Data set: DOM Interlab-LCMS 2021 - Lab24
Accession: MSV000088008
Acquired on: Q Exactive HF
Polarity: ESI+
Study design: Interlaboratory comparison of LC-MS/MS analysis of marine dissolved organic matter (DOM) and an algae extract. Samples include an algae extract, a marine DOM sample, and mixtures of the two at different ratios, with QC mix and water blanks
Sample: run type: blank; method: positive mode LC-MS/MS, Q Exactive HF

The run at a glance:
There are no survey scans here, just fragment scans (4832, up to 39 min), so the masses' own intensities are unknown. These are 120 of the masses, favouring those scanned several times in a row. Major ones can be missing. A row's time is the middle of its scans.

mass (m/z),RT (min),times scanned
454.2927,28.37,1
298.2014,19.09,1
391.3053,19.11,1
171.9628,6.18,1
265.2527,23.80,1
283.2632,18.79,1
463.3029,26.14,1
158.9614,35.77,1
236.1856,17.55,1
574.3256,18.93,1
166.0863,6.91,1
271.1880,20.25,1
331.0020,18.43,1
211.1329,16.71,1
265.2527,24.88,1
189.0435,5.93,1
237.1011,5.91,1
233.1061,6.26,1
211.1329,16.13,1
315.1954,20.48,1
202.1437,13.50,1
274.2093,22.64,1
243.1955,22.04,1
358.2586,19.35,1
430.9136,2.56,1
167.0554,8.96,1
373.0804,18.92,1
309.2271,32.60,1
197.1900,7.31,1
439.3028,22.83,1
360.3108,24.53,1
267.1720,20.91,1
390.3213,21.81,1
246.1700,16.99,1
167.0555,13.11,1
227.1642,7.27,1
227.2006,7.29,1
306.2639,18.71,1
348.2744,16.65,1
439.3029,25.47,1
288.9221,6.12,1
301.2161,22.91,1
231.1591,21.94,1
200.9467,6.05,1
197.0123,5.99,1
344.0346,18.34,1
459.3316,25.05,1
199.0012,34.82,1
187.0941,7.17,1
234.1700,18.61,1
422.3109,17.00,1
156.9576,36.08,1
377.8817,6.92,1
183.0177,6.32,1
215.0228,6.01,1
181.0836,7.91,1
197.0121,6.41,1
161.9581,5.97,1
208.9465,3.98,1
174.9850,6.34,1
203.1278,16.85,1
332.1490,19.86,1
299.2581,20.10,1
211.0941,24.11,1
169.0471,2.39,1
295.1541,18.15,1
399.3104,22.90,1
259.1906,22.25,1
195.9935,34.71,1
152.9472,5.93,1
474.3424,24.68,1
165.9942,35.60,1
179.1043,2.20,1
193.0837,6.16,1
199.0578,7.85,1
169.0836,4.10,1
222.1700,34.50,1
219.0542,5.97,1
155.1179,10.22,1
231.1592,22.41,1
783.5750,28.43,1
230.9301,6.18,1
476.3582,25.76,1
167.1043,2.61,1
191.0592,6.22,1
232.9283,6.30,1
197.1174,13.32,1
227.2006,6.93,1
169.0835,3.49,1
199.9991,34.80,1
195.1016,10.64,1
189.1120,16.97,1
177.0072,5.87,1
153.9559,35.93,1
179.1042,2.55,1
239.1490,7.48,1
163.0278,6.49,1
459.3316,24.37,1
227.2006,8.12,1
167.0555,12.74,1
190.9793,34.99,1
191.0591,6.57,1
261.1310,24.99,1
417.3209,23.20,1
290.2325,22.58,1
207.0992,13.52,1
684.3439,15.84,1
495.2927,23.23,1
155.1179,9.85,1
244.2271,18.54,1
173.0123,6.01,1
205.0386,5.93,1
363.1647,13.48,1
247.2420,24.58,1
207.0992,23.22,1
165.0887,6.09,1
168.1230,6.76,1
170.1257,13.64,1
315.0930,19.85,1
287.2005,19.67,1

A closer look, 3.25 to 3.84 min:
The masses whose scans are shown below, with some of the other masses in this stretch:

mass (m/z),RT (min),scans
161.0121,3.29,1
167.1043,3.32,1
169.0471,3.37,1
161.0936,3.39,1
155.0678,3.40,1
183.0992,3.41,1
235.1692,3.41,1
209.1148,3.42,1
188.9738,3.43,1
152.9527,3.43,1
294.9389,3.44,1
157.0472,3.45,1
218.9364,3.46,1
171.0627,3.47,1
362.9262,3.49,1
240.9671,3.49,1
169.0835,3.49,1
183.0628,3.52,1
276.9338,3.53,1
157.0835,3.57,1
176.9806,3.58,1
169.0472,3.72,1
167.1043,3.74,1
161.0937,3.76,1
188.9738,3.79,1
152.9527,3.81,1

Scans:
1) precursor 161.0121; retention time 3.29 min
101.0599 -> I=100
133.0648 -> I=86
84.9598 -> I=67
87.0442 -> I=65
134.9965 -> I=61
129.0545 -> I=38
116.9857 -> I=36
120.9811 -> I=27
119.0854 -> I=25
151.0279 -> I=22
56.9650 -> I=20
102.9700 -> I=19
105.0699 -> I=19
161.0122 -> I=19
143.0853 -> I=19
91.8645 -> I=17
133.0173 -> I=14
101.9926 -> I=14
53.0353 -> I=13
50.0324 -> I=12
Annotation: Probably not a sample metabolite as such: calcium adduct ion, CaC4H9O4+. Confidence 0.56.

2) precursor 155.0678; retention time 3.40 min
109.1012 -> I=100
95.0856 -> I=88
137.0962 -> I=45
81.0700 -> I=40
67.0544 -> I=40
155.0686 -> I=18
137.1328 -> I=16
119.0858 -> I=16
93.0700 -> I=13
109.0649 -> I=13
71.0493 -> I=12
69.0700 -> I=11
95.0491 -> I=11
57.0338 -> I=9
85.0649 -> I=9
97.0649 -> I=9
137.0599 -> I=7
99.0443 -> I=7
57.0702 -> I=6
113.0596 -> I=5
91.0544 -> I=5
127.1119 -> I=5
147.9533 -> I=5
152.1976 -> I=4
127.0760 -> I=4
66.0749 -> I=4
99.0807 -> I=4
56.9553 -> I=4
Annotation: Best ion formula, uncertain: C6H12NaO3+. Some main peaks are unassigned, so the spectrum may be mixed.

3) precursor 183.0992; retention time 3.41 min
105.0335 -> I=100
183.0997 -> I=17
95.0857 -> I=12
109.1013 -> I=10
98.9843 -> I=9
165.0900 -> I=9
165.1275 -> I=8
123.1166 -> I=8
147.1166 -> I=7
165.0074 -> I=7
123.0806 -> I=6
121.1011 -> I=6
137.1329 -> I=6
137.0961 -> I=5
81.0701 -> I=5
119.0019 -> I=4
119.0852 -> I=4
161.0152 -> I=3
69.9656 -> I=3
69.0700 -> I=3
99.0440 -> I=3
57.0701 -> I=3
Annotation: Best ion formula, uncertain: C8H16NaO3+. Some main peaks are unassigned, so the spectrum may be mixed.

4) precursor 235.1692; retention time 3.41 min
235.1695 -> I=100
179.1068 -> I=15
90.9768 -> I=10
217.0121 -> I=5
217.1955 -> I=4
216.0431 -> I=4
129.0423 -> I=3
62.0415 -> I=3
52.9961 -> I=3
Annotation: Best ion formula, uncertain: C15H23O2+.

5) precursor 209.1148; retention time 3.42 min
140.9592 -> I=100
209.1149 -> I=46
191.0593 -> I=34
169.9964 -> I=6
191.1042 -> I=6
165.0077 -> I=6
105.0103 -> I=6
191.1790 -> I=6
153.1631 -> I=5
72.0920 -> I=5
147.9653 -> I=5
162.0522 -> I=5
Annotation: Best ion formula, uncertain: C10H18NaO3+. This ion alone may not settle the call. Some main peaks are unassigned, so the spectrum may be mixed.

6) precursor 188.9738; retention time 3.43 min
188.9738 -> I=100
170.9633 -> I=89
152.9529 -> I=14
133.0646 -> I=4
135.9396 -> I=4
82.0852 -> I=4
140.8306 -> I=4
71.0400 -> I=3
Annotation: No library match. Formula: undetermined. Neutral losses: H2O to 170.9633, 2 H2O to 152.9529.

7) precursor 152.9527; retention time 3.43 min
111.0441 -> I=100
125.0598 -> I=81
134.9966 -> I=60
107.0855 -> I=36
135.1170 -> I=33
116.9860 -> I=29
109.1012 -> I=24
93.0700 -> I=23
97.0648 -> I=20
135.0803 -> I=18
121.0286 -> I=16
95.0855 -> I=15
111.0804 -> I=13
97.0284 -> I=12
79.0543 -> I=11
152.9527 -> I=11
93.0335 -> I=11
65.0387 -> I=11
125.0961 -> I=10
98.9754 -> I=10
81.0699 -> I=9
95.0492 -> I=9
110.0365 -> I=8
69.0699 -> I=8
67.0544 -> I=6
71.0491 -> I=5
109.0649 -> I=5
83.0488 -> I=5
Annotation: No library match. Formula: undetermined.

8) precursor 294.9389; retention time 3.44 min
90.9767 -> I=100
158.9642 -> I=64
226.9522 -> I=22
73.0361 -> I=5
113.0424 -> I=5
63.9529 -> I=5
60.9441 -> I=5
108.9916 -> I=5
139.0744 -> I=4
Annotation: Likely salt cluster ion. Confidence 0.80.

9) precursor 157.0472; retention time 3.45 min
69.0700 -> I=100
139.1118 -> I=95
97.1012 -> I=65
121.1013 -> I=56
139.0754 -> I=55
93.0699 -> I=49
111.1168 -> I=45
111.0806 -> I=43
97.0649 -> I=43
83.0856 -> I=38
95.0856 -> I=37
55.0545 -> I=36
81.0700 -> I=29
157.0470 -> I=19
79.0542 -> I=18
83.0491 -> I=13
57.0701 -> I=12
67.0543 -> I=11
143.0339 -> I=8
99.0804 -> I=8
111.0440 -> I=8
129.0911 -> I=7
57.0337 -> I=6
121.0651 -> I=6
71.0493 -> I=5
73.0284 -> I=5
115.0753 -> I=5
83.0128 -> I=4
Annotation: Best ion formula, uncertain: C5H10NaO4+. Some main peaks are unassigned, so the spectrum may be mixed.

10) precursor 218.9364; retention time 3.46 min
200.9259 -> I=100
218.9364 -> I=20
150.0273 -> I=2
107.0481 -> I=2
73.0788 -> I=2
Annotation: Likely inorganic or metal-containing ion. Confidence 0.65.

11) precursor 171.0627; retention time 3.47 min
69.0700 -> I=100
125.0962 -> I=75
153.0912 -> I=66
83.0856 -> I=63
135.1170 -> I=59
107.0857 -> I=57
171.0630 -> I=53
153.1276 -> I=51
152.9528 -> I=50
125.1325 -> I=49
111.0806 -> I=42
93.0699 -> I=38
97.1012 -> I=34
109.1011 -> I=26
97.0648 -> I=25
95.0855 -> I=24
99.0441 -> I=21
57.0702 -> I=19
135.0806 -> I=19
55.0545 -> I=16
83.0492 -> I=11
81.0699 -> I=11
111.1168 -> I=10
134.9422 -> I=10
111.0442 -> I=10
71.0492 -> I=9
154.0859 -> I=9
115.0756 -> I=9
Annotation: Ion C6H12NaO4+, likely [M+Na]+ of C6H12O4; structure open.

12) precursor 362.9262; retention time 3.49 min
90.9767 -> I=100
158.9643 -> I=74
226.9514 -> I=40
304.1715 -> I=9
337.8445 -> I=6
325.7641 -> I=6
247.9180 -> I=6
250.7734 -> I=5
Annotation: Likely salt cluster ion. Confidence 0.80.

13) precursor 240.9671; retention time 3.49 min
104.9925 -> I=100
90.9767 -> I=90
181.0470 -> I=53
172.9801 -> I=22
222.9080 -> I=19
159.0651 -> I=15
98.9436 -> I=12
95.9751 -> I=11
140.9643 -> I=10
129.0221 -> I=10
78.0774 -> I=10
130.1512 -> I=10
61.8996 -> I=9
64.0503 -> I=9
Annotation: Probably not a sample metabolite as such: salt cluster ion, C4H5O6Na4+. Confidence 0.97.

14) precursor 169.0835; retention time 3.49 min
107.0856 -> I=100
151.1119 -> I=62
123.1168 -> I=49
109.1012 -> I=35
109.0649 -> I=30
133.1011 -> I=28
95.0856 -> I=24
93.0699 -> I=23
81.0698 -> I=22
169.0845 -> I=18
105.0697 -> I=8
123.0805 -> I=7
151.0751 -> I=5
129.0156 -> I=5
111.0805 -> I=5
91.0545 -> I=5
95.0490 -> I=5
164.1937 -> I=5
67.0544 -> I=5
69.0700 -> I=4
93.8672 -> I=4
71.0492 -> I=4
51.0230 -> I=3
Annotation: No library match. Formula: undetermined.

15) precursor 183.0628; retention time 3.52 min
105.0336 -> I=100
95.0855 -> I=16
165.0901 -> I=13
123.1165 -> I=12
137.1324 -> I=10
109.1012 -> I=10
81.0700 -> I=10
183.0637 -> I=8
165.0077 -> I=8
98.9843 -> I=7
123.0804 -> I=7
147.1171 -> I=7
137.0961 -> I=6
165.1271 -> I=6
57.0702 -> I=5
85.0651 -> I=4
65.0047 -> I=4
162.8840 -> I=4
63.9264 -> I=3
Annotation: Best ion formula, uncertain: C7H12NaO4+. Confidence 0.73.
Chance of each structure for C7H12O4 [M+Na]+:
  8% 3,3-Dimethylglutaric acid, CC(C)(CC(=O)O)CC(=O)O
  6% 2,2-dimethylglutaric acid, CC(C)(CCC(=O)O)C(=O)O
  86% not listed
Peak formulas, by exact mass:
  183.0637 C7H12NaO4+ (precursor)
  105.0336 C7H5O+
  85.0651 C5H9O+ loss of C2H3NaO3
  81.0700 C6H9+
  57.0702 C4H9+

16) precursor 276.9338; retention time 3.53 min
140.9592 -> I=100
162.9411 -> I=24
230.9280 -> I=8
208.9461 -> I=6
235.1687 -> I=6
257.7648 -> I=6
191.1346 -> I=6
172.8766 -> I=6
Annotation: Likely inorganic or metal-containing ion. Confidence 0.80.

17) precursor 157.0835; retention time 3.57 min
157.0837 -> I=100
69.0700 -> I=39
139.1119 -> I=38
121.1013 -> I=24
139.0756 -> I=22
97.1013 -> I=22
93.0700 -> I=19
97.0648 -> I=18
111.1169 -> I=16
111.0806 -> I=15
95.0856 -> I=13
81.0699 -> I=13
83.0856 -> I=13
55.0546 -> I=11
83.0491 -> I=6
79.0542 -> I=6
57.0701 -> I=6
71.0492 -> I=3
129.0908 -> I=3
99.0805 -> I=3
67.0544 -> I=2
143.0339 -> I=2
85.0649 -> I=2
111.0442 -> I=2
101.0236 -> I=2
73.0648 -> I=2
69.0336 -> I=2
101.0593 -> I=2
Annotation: Ion C6H14NaO3+, likely [M+Na]+ of C6H14O3; structure open.

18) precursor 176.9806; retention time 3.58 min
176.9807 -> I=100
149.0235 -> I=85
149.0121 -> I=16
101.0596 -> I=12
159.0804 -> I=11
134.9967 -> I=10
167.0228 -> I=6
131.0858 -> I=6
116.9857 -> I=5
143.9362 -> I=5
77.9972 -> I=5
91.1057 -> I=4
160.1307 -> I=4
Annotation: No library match. Formula: undetermined.

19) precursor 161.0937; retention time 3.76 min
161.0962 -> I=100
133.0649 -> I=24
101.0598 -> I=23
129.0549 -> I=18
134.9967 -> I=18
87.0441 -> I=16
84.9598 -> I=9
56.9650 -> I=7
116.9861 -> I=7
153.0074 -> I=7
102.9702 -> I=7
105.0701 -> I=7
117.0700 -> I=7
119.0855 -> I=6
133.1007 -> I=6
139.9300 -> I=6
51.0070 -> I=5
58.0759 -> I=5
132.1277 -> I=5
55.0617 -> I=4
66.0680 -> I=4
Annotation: Ion C11H13O+, likely [M+H]+ of C11H12O; structure open.

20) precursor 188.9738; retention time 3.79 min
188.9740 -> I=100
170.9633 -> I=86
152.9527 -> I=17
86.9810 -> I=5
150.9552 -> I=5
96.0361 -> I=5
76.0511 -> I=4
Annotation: Likely inorganic or metal-containing ion. Confidence 0.65.

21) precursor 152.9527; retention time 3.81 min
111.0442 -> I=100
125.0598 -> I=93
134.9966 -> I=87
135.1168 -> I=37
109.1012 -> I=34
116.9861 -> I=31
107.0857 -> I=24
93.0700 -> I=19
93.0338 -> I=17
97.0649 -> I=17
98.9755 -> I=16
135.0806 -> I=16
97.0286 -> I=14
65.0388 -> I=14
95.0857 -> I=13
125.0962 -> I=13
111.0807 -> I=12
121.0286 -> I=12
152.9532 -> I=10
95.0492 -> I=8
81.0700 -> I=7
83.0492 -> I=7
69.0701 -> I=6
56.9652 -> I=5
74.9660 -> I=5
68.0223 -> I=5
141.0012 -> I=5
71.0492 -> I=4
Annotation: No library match. Formula: undetermined.

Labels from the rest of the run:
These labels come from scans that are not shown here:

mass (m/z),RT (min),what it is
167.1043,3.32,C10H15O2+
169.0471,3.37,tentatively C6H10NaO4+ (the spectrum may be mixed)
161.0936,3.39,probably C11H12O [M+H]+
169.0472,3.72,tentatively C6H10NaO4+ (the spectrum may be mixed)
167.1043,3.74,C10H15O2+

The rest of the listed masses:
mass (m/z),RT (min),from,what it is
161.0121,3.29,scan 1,probably a calcium adduct ion
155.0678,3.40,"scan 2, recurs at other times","tentatively C6H12NaO3+ (the spectrum may be mixed) (perhaps background, or a peak's tail)"
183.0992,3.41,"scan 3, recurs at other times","tentatively C8H16NaO3+ (the spectrum may be mixed) (perhaps background, or a peak's tail)"
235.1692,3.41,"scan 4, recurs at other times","tentatively C15H23O2+ (perhaps background, or a peak's tail)"
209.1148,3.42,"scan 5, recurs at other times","tentatively C10H18NaO3+ (the spectrum may be mixed) (perhaps background, or a peak's tail)"
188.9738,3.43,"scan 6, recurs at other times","unassigned (perhaps background, or a peak's tail)"
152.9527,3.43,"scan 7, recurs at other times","unassigned (perhaps background, or a peak's tail)"
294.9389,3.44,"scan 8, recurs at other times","probably a salt cluster ion (perhaps background, or a peak's tail)"
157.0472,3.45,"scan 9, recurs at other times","tentatively C5H10NaO4+ (the spectrum may be mixed) (perhaps background, or a peak's tail)"
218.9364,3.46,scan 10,probably an inorganic or metal-containing ion
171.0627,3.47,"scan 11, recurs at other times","probably C6H12O4 [M+Na]+ (perhaps background, or a peak's tail)"
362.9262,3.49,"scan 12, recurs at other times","probably a salt cluster ion (perhaps background, or a peak's tail)"
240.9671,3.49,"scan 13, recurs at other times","probably a salt cluster ion (perhaps background, or a peak's tail)"
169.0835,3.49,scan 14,unassigned
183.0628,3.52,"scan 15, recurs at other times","tentatively C7H12NaO4+ (perhaps background, or a peak's tail)"
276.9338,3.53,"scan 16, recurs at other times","probably an inorganic or metal-containing ion (perhaps background, or a peak's tail)"
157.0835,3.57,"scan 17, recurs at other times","probably C6H14O3 [M+Na]+ (perhaps background, or a peak's tail)"
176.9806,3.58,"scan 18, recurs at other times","unassigned (perhaps background, or a peak's tail)"
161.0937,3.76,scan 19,probably C11H12O [M+H]+
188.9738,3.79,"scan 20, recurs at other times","probably an inorganic or metal-containing ion (perhaps background, or a peak's tail)"
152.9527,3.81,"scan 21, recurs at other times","unassigned (perhaps background, or a peak's tail)"